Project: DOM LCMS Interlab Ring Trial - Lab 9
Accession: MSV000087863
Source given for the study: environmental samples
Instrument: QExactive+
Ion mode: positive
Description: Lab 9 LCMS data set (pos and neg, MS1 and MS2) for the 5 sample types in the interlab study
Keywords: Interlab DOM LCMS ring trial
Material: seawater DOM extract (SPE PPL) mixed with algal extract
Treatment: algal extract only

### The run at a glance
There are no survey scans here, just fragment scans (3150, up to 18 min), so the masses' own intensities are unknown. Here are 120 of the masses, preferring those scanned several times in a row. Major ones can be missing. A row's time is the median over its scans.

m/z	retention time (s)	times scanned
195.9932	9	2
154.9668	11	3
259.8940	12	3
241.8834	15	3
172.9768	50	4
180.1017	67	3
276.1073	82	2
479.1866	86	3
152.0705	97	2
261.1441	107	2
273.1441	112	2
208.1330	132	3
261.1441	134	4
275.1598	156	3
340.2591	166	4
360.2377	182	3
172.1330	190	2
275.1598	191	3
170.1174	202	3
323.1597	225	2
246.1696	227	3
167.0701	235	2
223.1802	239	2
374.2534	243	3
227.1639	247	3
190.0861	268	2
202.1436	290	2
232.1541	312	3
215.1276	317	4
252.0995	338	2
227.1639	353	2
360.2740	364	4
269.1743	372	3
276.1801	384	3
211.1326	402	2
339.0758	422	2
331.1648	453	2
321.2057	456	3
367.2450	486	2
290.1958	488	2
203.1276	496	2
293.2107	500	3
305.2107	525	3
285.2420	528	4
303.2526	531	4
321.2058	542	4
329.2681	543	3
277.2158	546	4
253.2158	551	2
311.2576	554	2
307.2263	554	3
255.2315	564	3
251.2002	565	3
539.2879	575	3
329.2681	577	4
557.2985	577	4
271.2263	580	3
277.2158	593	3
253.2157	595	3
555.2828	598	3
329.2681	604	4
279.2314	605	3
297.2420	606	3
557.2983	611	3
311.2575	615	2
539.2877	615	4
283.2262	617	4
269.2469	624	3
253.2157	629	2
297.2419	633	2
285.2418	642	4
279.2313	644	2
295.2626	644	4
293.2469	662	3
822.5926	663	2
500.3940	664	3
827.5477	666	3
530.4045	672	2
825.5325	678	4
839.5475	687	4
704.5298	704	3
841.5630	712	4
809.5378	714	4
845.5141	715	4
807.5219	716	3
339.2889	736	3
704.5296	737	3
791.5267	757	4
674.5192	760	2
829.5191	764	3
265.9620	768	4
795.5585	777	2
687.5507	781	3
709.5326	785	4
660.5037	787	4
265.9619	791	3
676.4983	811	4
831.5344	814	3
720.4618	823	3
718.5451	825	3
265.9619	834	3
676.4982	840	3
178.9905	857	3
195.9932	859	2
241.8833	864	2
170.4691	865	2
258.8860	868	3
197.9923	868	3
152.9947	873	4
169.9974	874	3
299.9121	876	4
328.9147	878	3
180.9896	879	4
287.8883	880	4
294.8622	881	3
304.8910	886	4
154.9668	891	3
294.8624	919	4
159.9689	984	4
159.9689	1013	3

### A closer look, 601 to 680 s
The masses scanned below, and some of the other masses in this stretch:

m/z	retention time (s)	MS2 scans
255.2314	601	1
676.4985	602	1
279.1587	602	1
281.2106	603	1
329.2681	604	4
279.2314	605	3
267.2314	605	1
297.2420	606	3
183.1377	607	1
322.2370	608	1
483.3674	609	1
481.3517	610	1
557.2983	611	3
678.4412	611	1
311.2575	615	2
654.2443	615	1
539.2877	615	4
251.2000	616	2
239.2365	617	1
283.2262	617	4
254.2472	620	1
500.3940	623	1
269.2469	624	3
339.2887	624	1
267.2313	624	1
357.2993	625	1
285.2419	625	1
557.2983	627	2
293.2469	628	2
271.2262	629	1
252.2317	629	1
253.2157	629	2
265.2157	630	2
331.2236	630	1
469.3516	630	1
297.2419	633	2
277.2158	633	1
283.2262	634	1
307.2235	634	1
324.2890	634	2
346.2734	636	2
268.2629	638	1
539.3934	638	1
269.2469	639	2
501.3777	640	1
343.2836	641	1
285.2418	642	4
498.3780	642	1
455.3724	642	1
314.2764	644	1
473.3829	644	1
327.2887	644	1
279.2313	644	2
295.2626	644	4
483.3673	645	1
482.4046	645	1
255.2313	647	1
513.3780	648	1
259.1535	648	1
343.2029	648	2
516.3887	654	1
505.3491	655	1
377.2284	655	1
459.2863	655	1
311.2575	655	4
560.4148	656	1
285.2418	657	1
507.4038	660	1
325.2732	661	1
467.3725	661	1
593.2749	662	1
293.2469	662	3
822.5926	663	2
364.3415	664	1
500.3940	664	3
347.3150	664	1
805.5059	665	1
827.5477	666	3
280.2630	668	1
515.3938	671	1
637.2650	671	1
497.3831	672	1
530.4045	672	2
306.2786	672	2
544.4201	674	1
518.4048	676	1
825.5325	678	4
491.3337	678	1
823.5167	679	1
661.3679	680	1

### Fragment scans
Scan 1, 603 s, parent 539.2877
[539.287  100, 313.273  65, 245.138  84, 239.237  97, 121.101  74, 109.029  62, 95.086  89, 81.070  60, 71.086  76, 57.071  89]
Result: Composition C25H47O10S+; not identified further. This ion alone may not settle the call. (p = 0.93).
Annotated peaks:
  539.287 C25H47O10S+ (precursor)
  313.273 C19H37O3+
  245.138 C12H21O5+
  239.237 C16H31O+
  121.101 C9H13+
  109.029 C6H5O2+
  95.086 C7H11+
  81.070 C6H9+
  71.086 C5H11+
  57.071 C4H9+

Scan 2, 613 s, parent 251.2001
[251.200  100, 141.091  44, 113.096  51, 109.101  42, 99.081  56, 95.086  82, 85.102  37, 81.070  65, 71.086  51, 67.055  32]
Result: Composition C16H27O2+; not identified further. (p = 1.00).
Annotated peaks:
  251.200 C16H27O2+ (precursor)
  141.091 C8H13O2+
  113.096 C7H13O+
  109.101 C8H13+
  99.081 C6H11O+
  95.086 C7H11+
  85.102 C6H13+
  81.070 C6H9+
  71.086 C5H11+
  67.055 C5H7+

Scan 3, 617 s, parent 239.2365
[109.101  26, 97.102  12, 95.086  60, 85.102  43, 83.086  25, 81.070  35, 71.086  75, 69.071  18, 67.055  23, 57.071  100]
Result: Composition C16H31O+; not identified further. (p = 1.00). Class: Fatty Acyls.
Annotated peaks:
  109.101 C8H13+
  97.102 C7H13+
  95.086 C7H11+
  85.102 C6H13+
  83.086 C6H11+
  81.070 C6H9+
  71.086 C5H11+
  69.071 C5H9+
  67.055 C5H7+
  57.071 C4H9+

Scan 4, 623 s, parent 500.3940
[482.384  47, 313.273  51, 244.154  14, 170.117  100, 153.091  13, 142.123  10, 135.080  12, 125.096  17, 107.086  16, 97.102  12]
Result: C28H54NO6+; most likely C28H53NO6 as [M+H]+. No structure assigned. (p = 1.00). Class: Glycerolipids.
Annotated peaks:
  482.384 C28H52NO5+ loss of H2O
  313.273 C19H37O3+
  244.154 C12H22NO4+
  170.117 C9H16NO2+
  153.091 C9H13O2+
  142.123 C8H16NO+
  135.080 C9H11O+
  125.096 C8H13O+
  107.086 C8H11+
  97.102 C7H13+

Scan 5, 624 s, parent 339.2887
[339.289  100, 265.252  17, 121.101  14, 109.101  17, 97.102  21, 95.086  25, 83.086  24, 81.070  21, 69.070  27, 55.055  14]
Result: Composition C21H39O3+; not identified further. (p = 1.00). Class: Glycerolipids.
Annotated peaks:
  339.289 C21H39O3+ (precursor)
  265.252 C18H33O+ loss of C3H6O2
  121.101 C9H13+
  109.101 C8H13+
  97.102 C7H13+
  95.086 C7H11+
  83.086 C6H11+
  81.070 C6H9+
  69.070 C5H9+
  55.055 C4H7+

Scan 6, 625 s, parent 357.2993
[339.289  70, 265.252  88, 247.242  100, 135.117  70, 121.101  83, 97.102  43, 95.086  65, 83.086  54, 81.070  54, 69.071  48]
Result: C21H40O4, seen as [M+H]+: MG 18:1. Belongs to monoacylglycerol.
Annotated peaks:
  339.289 C21H39O3+ loss of H2O
  265.252 C18H33O+ loss of C3H8O3
  247.242 C18H31+
  135.117 C10H15+
  121.101 C9H13+
  97.102 C7H13+
  95.086 C7H11+
  83.086 C6H11+
  81.070 C6H9+
  69.071 C5H9+

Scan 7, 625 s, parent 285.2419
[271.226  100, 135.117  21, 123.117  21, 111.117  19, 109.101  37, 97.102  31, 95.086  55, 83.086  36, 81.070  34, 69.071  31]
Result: C17H33O3+; most likely C17H32O3 as [M+H]+. No structure assigned. (p = 0.91).
Annotated peaks:
  271.226 C16H31O3+ loss of CH2
  135.117 C10H15+
  123.117 C9H15+
  111.117 C8H15+
  109.101 C8H13+
  97.102 C7H13+
  95.086 C7H11+
  83.086 C6H11+
  81.070 C6H9+
  69.071 C5H9+
Chance of each structure for C17H32O3 [M+H]+:
  methyl 12-oxohexadecanoate, CCCCC(=O)CCCCCCCCCCC(=O)OC: 10%
  methyl 11-oxohexadecanoate, CCCCCC(=O)CCCCCCCCCC(=O)OC: 3%
  none of these: 87%

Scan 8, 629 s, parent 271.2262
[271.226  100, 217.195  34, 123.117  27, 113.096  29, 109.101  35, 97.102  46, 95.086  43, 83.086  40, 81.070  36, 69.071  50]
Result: Composition C16H31O3+; not identified further. (p = 1.00). Class: Fatty Acyls.
Annotated peaks:
  271.226 C16H31O3+ (precursor)
  217.195 C16H25+ loss of 3 H2O
  123.117 C9H15+
  113.096 C7H13O+
  109.101 C8H13+
  97.102 C7H13+
  95.086 C7H11+
  83.086 C6H11+
  81.070 C6H9+
  69.071 C5H9+

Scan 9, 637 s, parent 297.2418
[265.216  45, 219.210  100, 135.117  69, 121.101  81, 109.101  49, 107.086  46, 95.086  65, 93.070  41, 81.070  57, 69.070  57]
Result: Composition C18H33O3+; not identified further. (p = 1.00).
Annotated peaks:
  265.216 C17H29O2+ loss of CH4O
  219.210 C16H27+ loss of C2H6O3
  135.117 C10H15+
  121.101 C9H13+
  109.101 C8H13+
  107.086 C8H11+
  95.086 C7H11+
  93.070 C7H9+
  81.070 C6H9+
  69.070 C5H9+

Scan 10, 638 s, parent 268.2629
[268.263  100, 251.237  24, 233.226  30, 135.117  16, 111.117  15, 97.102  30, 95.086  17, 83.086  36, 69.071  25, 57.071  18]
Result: Composition C17H34NO+; not identified further. (p = 1.00). Class: Fatty Acyls.
Annotated peaks:
  268.263 C17H34NO+ (precursor)
  251.237 C17H31O+ loss of NH3
  233.226 C17H29+ loss of H2O + NH3
  135.117 C10H15+
  111.117 C8H15+
  97.102 C7H13+
  95.086 C7H11+
  83.086 C6H11+
  69.071 C5H9+
  57.071 C4H9+

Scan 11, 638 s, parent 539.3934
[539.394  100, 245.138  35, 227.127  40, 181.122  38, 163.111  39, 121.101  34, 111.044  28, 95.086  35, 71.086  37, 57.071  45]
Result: Composition C31H55O7+; not identified further. (p = 0.93).
Annotated peaks:
  539.394 C31H55O7+ (precursor)
  245.138 C12H21O5+
  227.127 C12H19O4+
  181.122 C11H17O2+
  163.111 C11H15O+
  121.101 C9H13+
  111.044 C6H7O2+
  95.086 C7H11+
  71.086 C5H11+
  57.071 C4H9+

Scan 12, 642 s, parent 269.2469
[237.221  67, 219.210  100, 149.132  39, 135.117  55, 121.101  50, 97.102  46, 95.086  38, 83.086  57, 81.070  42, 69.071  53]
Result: Composition C17H33O2+; not identified further. (p = 1.00). Class: Fatty Acyls.
Annotated peaks:
  237.221 C16H29O+ loss of CH4O
  219.210 C16H27+
  135.117 C10H15+
  121.101 C9H13+
  97.102 C7H13+
  95.086 C7H11+
  83.086 C6H11+
  81.070 C6H9+
  69.071 C5H9+
Chance of each structure for C17H34O3 [M+H-H2O]+:
  methyl 7-hydroxyhexadecanoate, CCCCCCCCCC(O)CCCCCC(=O)OC: 7%
  methyl 10-hydroxyhexadecanoate, CCCCCCC(O)CCCCCCCCC(=O)OC: 7%
  methyl 8-hydroxyhexadecanoate, CCCCCCCCC(O)CCCCCCC(=O)OC: 6%
  methyl 6-hydroxyhexadecanoate, CCCCCCCCCCC(O)CCCCC(=O)OC: 5%
  methyl 9-hydroxyhexadecanoate, CCCCCCCC(O)CCCCCCCC(=O)OC: 3%
  none of these: 72%

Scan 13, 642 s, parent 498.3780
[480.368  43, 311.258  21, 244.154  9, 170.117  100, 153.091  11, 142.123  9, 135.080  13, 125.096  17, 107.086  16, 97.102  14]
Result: C28H52NO6+; most likely C28H51NO6 as [M+H]+. No structure assigned. (p = 0.99). Class: Glycerolipids.
Annotated peaks:
  480.368 C28H50NO5+ loss of H2O
  244.154 C12H22NO4+
  170.117 C9H16NO2+
  153.091 C9H13O2+
  142.123 C8H16NO+
  135.080 C9H11O+
  125.096 C8H13O+
  107.086 C8H11+
  97.102 C7H13+
Chance of each structure for C28H51NO6 [M+H]+:
  CCCCCCC=CCCCCCCCC(=O)OC(CO)COC(=O)CCCCCCCC(N)=O (in silico): 9%
  CCCCCCC=CCCCCCCCC(=O)OCC(O)COC(=O)CCCCCCCC(N)=O (in silico): 4%
  none of these: 87%

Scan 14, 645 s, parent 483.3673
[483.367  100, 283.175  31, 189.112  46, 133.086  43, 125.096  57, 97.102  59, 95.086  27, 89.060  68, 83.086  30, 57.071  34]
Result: Composition C28H51O6+; not identified further. This ion alone may not settle the call. (p = 0.91).
Annotated peaks:
  483.367 C28H51O6+ (precursor)
  189.112 C9H17O4+
  125.096 C8H13O+
  97.102 C7H13+
  95.086 C7H11+
  83.086 C6H11+
  57.071 C4H9+

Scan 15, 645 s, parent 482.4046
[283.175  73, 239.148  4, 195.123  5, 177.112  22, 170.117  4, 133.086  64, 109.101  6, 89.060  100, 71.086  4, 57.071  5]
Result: C25H56NO7+; most likely C25H52O7 as [M+NH4]+. No structure assigned. (p = 0.91). Class: Organooxygen compounds.
Annotated peaks:
  283.175 C12H27O7+
  195.123 C8H19O5+
  170.117 C9H16NO2+
  109.101 C8H13+
  71.086 C5H11+
  57.071 C4H9+
Chance of each structure for C25H52O7 [M+NH4]+:
  CCCCCCCCCCCCCOCCOCCOCCOCCOCCOCCO: 28%
  CCCCCCCCCCCC(C)OCCOCCOCCOCCOCCOCCO (in silico): 6%
  none of these: 66%

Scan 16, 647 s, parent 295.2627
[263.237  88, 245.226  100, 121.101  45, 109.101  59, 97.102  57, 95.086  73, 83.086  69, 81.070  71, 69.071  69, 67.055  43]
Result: Composition C19H35O2+; not identified further. (p = 1.00). Class: Fatty Acyls.
Annotated peaks:
  263.237 C18H31O+ loss of CH4O
  245.226 C18H29+
  121.101 C9H13+
  109.101 C8H13+
  97.102 C7H13+
  95.086 C7H11+
  83.086 C6H11+
  81.070 C6H9+
  69.071 C5H9+
  67.055 C5H7+

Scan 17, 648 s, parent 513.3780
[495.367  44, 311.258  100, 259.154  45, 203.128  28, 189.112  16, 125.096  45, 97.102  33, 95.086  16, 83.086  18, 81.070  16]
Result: C29H53O7+; most likely C29H52O7 as [M+H]+. No structure assigned. (p = 0.92). Class: Glycerolipids.
Annotated peaks:
  311.258 C19H35O3+
  259.154 C13H23O5+
  203.128 C10H19O4+
  189.112 C9H17O4+
  125.096 C8H13O+
  97.102 C7H13+
  95.086 C7H11+
  83.086 C6H11+
  81.070 C6H9+

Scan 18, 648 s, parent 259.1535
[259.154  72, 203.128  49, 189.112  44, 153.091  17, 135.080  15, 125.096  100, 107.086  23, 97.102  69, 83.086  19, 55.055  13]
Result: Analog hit: Diethyl 2-methyl-3-oxosuccinate | CCOC(=O)C(=O)C(C)C(=O)OCC | [M+H]+ | delta +56.0626 | +C4H8. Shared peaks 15, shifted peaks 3. Formula C13H22O5, [M+H]+. Treat the relationship as a lead only.
Annotated peaks:
  259.154 C13H23O5+ (precursor)
  203.128 C10H19O4+ loss of C3H4O
  153.091 C9H13O2+
  135.080 C9H11O+
  125.096 C8H13O+
  107.086 C8H11+
  97.102 C7H13+
  83.086 C6H11+
  55.055 C4H7+

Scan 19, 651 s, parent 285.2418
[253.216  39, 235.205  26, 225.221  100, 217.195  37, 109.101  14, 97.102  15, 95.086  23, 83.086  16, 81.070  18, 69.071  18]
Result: C17H33O3+; most likely C17H32O3 as [M+H]+. No structure assigned. (p = 0.98).
Annotated peaks:
  253.216 C16H29O2+ loss of CH4O
  235.205 C16H27O+
  225.221 C15H29O+ loss of C2H4O2
  217.195 C16H25+
  109.101 C8H13+
  97.102 C7H13+
  95.086 C7H11+
  83.086 C6H11+
  81.070 C6H9+
  69.071 C5H9+

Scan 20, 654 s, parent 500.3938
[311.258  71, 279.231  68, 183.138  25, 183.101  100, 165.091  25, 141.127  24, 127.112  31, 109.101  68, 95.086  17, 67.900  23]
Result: C28H54NO6+; most likely C28H50O6 as [M+NH4]+. No structure assigned. (p = 0.90).
Annotated peaks:
  311.258 C19H35O3+
  279.231 C18H31O2+
  183.138 C11H19O2+
  183.101 C10H15O3+
  165.091 C10H13O2+
  141.127 C9H17O+
  127.112 C8H15O+
  109.101 C8H13+
  95.086 C7H11+

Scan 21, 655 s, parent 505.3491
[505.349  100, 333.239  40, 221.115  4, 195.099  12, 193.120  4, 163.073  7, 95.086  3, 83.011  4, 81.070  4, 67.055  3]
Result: Composition C28H50NaO6+; not identified further. This ion alone may not settle the call.

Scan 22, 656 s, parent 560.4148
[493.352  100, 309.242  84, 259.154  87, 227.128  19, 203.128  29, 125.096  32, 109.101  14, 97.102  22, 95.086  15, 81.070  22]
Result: C30H58NO8+; most likely C30H54O8 as [M+NH4]+. No structure assigned. (p = 0.99).
Annotated peaks:
  493.352 C29H49O6+
  309.242 C19H33O3+
  259.154 C13H23O5+
  227.128 C12H19O4+
  203.128 C10H19O4+
  125.096 C8H13O+
  109.101 C8H13+
  97.102 C7H13+
  95.086 C7H11+
  81.070 C6H9+

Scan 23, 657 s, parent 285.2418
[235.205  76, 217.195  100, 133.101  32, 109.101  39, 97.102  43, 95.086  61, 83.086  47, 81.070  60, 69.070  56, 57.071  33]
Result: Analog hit: Methyl 12-hydroxyoctadecanoate | CCCCCCC(O)CCCCCCCCCCC(=O)OC | [M+H]+ | delta -30.0470 | -C2H6. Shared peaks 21, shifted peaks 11. Likely C17H32O3, observed as [M+H]+. The scaffold is a hypothesis.
Annotated peaks:
  235.205 C16H27O+
  217.195 C16H25+
  133.101 C10H13+
  109.101 C8H13+
  97.102 C7H13+
  95.086 C7H11+
  83.086 C6H11+
  81.070 C6H9+
  69.070 C5H9+
  57.071 C4H9+

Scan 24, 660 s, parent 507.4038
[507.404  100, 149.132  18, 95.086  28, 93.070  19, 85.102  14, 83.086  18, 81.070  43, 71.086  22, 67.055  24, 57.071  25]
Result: Ion formula probably C31H55O5+.
Annotated peaks:
  507.404 C31H55O5+ (precursor)
  149.132 C11H17+
  95.086 C7H11+
  93.070 C7H9+
  85.102 C6H13+
  83.086 C6H11+
  81.070 C6H9+
  71.086 C5H11+
  67.055 C5H7+
  57.071 C4H9+

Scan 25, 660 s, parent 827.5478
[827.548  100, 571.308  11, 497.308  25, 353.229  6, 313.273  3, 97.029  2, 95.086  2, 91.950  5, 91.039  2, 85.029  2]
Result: Ion formula probably C43H80NaO13+. (p = 0.67).
Annotated peaks:
  827.548 C43H80NaO13+ (precursor)
  571.308 C27H48NaO11+
  497.308 C25H46NaO8+
  97.029 C5H5O2+
  95.086 C7H11+
  91.039 C3H7O3+
  85.029 C4H5O2+

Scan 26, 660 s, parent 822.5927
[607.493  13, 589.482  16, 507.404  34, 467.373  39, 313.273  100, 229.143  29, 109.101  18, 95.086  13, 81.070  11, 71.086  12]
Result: C43H84NO13+; most likely C43H80O13 as [M+NH4]+. No structure assigned.

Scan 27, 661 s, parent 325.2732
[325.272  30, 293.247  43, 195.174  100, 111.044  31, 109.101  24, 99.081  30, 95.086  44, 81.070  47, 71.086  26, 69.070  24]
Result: Composition C20H37O3+; not identified further. (p = 0.99).
Annotated peaks:
  325.272 C20H37O3+ (precursor)
  293.247 C19H33O2+ loss of CH4O
  195.174 C13H23O+
  111.044 C6H7O2+
  109.101 C8H13+
  99.081 C6H11O+
  95.086 C7H11+
  81.070 C6H9+
  71.086 C5H11+
  69.070 C5H9+

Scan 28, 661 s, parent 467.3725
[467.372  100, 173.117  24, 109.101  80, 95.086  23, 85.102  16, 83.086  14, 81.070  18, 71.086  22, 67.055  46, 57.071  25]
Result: Ion formula probably C28H51O5+. (p = 0.81).
Annotated peaks:
  467.372 C28H51O5+ (precursor)
  173.117 C9H17O3+
  109.101 C8H13+
  95.086 C7H11+
  85.102 C6H13+
  83.086 C6H11+
  81.070 C6H9+
  71.086 C5H11+
  67.055 C5H7+
  57.071 C4H9+

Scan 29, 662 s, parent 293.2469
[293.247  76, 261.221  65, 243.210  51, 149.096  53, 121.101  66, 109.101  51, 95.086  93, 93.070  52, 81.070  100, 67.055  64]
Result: Composition C19H33O2+; not identified further. (p = 1.00). Class: Fatty Acyls.
Annotated peaks:
  293.247 C19H33O2+ (precursor)
  261.221 C18H29O+ loss of CH4O
  243.210 C18H27+
  149.096 C10H13O+
  121.101 C9H13+
  109.101 C8H13+
  95.086 C7H11+
  93.070 C7H9+
  81.070 C6H9+
  67.055 C5H7+

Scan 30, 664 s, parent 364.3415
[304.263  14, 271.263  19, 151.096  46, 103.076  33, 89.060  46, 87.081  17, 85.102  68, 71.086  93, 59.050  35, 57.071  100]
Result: C20H46NO4+; most likely C20H42O4 as [M+NH4]+. No structure assigned. (p = 0.95). Class: Organooxygen compounds.
Annotated peaks:
  271.263 C17H35O2+
  151.096 C6H15O4+
  103.076 C5H11O2+
  87.081 C5H11O+
  85.102 C6H13+
  71.086 C5H11+
  59.050 C3H7O+
  57.071 C4H9+

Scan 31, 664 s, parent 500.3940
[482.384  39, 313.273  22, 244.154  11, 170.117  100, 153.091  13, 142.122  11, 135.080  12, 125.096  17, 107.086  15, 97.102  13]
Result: C28H54NO6+; most likely C28H53NO6 as [M+H]+. No structure assigned. (p = 1.00). Class: Glycerolipids.
Annotated peaks:
  482.384 C28H52NO5+ loss of H2O
  313.273 C19H37O3+
  244.154 C12H22NO4+
  170.117 C9H16NO2+
  153.091 C9H13O2+
  142.122 C8H16NO+
  135.080 C9H11O+
  125.096 C8H13O+
  107.086 C8H11+
  97.102 C7H13+

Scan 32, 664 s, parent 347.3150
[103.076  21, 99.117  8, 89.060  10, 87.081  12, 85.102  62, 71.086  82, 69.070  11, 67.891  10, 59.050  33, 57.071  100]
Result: Elutes with scan 30, and together they fit one molecule, C20H42O4, as [M+NH4]+ there and [M+H]+ here. So this ion is probably C20H43O4+.
Annotated peaks:
  103.076 C5H11O2+
  99.117 C7H15+
  87.081 C5H11O+
  85.102 C6H13+
  71.086 C5H11+
  69.070 C5H9+
  59.050 C3H7O+
  57.071 C4H9+

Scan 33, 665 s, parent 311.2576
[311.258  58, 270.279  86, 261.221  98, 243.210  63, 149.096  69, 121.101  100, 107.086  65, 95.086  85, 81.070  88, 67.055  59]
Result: Composition C19H35O3+; not identified further. (p = 1.00).
Annotated peaks:
  311.258 C19H35O3+ (precursor)
  261.221 C18H29O+
  243.210 C18H27+
  149.096 C10H13O+
  121.101 C9H13+
  107.086 C8H11+
  95.086 C7H11+
  81.070 C6H9+
  67.055 C5H7+

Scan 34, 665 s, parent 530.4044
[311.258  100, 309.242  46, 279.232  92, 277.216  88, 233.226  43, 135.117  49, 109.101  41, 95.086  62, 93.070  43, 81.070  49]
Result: C29H56NO7+; most likely C29H52O7 as [M+NH4]+. No structure assigned. (p = 0.95).
Annotated peaks:
  311.258 C19H35O3+
  279.232 C18H31O2+
  277.216 C18H29O2+
  233.226 C17H29+
  135.117 C10H15+
  109.101 C8H13+
  95.086 C7H11+
  93.070 C7H9+
  81.070 C6H9+

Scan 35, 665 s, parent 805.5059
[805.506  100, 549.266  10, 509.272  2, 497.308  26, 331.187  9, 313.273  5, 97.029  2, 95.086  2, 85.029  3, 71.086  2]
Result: C43H74NaO12+; most likely C43H74O12 as [M+Na]+. No structure assigned. (p = 0.92).
Annotated peaks:
  805.506 C43H74NaO12+ (precursor)
  549.266 C27H42NaO10+
  509.272 C25H42NaO9+
  497.308 C25H46NaO8+
  97.029 C5H5O2+
  95.086 C7H11+
  85.029 C4H5O2+
  71.086 C5H11+

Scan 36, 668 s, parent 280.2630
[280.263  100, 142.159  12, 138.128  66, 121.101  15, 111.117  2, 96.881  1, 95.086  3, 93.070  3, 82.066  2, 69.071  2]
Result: Composition C18H34NO+; not identified further. (p = 1.00).
Annotated peaks:
  280.263 C18H34NO+ (precursor)
  142.159 C9H20N+
  138.128 C9H16N+
  121.101 C9H13+
  95.086 C7H11+
  93.070 C7H9+

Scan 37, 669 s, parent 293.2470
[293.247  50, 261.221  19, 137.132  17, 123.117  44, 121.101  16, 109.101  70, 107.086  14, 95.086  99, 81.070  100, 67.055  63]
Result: Composition C19H33O2+; not identified further. (p = 1.00). Class: Fatty Acyls.
Annotated peaks:
  293.247 C19H33O2+ (precursor)
  261.221 C18H29O+ loss of CH4O
  137.132 C10H17+
  123.117 C9H15+
  121.101 C9H13+
  109.101 C8H13+
  107.086 C8H11+
  95.086 C7H11+
  81.070 C6H9+
  67.055 C5H7+

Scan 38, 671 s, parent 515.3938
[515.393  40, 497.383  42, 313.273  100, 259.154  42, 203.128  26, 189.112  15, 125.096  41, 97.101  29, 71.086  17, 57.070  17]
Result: C29H55O7+; most likely C29H54O7 as [M+H]+. No structure assigned. (p = 1.00). Class: Glycerolipids.
Annotated peaks:
  515.393 C29H55O7+ (precursor)
  313.273 C19H37O3+
  259.154 C13H23O5+
  203.128 C10H19O4+
  189.112 C9H17O4+
  125.096 C8H13O+
  97.101 C7H13+
  71.086 C5H11+
  57.070 C4H9+
Chance of each structure for C29H54O7 [M+H]+:
  CCCCCCCCCCCCCCCC(=O)OCC(CO)OC(=O)CCCCCCCC(=O)OC (in silico): 6%
  CCCCCCCCCCCCCCCC(=O)OC(CO)COC(=O)CCCCCCCC(=O)OC (in silico): 5%
  none of these: 89%

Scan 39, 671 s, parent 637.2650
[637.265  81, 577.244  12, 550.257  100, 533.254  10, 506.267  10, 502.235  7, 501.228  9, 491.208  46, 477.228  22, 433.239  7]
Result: Ranked ion formulas (unconfirmed): C35H41O11+ 0.69; C36H37N4O7+ 0.29. If right, neutral C35H40O11, [M+H]+. If C35H41O11+: fragment formulas: 577.244 C33H37O9+, 533.254 C32H37O7+, 501.228 C31H33O6+, 491.208 C29H31O7+, 477.228 C29H33O6+, 433.239 C28H33O4+. Losses from the precursor: C6H10O4 to 491.208.

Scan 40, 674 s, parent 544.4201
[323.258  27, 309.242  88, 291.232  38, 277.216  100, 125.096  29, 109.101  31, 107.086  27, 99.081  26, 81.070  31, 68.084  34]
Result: Ion formula probably C30H58NO7+. (p = 0.72).
Annotated peaks:
  323.258 C20H35O3+
  309.242 C19H33O3+
  291.232 C19H31O2+
  277.216 C18H29O2+
  125.096 C8H13O+
  109.101 C8H13+
  107.086 C8H11+
  99.081 C6H11O+
  81.070 C6H9+

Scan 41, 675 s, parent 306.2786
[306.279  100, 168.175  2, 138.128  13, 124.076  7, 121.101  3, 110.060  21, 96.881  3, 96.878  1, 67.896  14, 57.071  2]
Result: C20H36NO+; most likely C20H35NO as [M+H]+. No structure assigned. (p = 0.94).
Annotated peaks:
  306.279 C20H36NO+ (precursor)
  168.175 C11H22N+
  138.128 C9H16N+
  124.076 C7H10NO+
  121.101 C9H13+
  110.060 C6H8NO+
  57.071 C4H9+

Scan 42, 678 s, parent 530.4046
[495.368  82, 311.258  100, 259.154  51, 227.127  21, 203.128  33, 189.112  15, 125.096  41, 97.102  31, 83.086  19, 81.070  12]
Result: C29H56NO7+; most likely C29H52O7 as [M+NH4]+. No structure assigned. (p = 1.00). Class: Glycerolipids.
Annotated peaks:
  495.368 C29H51O6+ loss of H2O + NH3
  311.258 C19H35O3+
  259.154 C13H23O5+
  227.127 C12H19O4+
  203.128 C10H19O4+
  189.112 C9H17O4+
  125.096 C8H13O+
  97.102 C7H13+
  83.086 C6H11+
  81.070 C6H9+

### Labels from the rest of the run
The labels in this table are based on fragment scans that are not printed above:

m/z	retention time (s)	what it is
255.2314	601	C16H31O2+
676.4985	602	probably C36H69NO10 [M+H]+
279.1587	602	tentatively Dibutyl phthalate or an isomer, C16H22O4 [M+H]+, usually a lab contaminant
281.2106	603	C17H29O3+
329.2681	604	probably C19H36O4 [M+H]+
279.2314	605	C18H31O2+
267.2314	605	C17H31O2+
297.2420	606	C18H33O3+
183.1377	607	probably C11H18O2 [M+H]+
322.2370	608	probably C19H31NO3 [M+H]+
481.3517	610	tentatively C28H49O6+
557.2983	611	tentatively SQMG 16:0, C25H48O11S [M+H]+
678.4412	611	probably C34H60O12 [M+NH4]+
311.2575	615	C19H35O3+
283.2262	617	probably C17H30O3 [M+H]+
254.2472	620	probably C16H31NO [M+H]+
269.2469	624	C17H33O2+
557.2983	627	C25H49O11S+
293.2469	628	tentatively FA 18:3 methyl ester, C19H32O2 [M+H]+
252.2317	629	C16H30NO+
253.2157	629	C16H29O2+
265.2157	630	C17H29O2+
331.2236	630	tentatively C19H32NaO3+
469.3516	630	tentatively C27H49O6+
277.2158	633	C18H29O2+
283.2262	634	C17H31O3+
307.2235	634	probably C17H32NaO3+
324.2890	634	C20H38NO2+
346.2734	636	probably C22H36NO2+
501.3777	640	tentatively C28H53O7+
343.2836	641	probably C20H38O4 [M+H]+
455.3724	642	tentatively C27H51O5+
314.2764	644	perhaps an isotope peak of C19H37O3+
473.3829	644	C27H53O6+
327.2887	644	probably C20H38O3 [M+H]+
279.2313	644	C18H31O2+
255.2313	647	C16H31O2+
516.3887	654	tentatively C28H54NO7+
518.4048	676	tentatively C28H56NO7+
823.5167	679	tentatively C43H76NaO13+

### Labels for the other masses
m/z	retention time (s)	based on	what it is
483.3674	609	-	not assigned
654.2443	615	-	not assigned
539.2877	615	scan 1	probably C25H47O10S+
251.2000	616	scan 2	C16H27O2+
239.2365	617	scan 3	C16H31O+
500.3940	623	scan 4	probably C28H53NO6 [M+H]+
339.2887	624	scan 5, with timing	probably [M+H-H2O]+ of the molecule that gives 357.2993 (putatively MG 18:1)
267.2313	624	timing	probably [M+H-H2O]+ of the molecule that gives 285.2419 (C17H32O3)
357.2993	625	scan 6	putatively MG 18:1, C21H40O4 [M+H]+
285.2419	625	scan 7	probably C17H32O3 [M+H]+
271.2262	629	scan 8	C16H31O3+
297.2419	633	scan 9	C18H33O3+
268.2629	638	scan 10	C17H34NO+
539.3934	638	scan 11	C31H55O7+
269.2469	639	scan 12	C17H33O2+
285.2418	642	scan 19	probably C17H32O3 [M+H]+
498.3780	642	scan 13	probably C28H51NO6 [M+H]+
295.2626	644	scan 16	C19H35O2+
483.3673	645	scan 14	probably C28H51O6+
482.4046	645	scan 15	probably C25H52O7 [M+NH4]+
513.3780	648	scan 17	probably C29H52O7 [M+H]+
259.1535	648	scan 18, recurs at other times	probably C13H22O5 [M+H]+ (perhaps background, or a peak's tail)
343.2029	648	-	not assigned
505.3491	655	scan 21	probably C28H50NaO6+
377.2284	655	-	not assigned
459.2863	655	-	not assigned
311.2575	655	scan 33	C19H35O3+
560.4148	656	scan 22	probably C30H54O8 [M+NH4]+
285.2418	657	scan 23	probably C17H32O3 [M+H]+
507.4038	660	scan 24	tentatively C31H55O5+
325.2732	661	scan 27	C20H37O3+
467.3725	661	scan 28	tentatively C28H51O5+
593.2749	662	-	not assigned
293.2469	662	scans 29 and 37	C19H33O2+
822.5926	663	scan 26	probably C43H80O13 [M+NH4]+
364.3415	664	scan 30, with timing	probably [M+NH4]+ of the molecule that gives 347.3150 (C20H42O4)
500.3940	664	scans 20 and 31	probably C28H50O6 [M+NH4]+
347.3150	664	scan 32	probably C20H42O4 [M+H]+
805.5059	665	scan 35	probably C43H74O12 [M+Na]+
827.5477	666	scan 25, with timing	probably [M+Na]+ of the molecule that gives 822.5926 (C43H80O13)
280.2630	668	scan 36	C18H34NO+
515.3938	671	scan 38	probably C29H54O7 [M+H]+
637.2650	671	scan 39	not assigned
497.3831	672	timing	probably [M+H-H2O]+ of the molecule that gives 515.3938 (C29H54O7)
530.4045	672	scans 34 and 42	probably C29H52O7 [M+NH4]+
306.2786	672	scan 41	probably C20H35NO [M+H]+
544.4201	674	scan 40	tentatively C30H58NO7+
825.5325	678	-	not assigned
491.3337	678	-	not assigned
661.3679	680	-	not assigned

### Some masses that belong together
- At 625 s, 2 masses probably come from one molecule, putatively MG 18:1 (C21H40O4): 357.2993 [M+H]+ and 339.2887 [M+H-H2O]+.
- At 625 s, 2 masses probably come from one molecule, C17H32O3: 285.2419 [M+H]+ and 267.2313 [M+H-H2O]+.
- At 663 s, 2 masses probably come from one molecule, C43H80O13: 822.5926 [M+NH4]+ and 827.5477 [M+Na]+.
- At 664 s, 2 masses probably come from one molecule, C20H42O4: 347.3150 [M+H]+ and 364.3415 [M+NH4]+.
- At 671 s, 2 masses probably come from one molecule, C29H54O7: 515.3938 [M+H]+ and 497.3831 [M+H-H2O]+.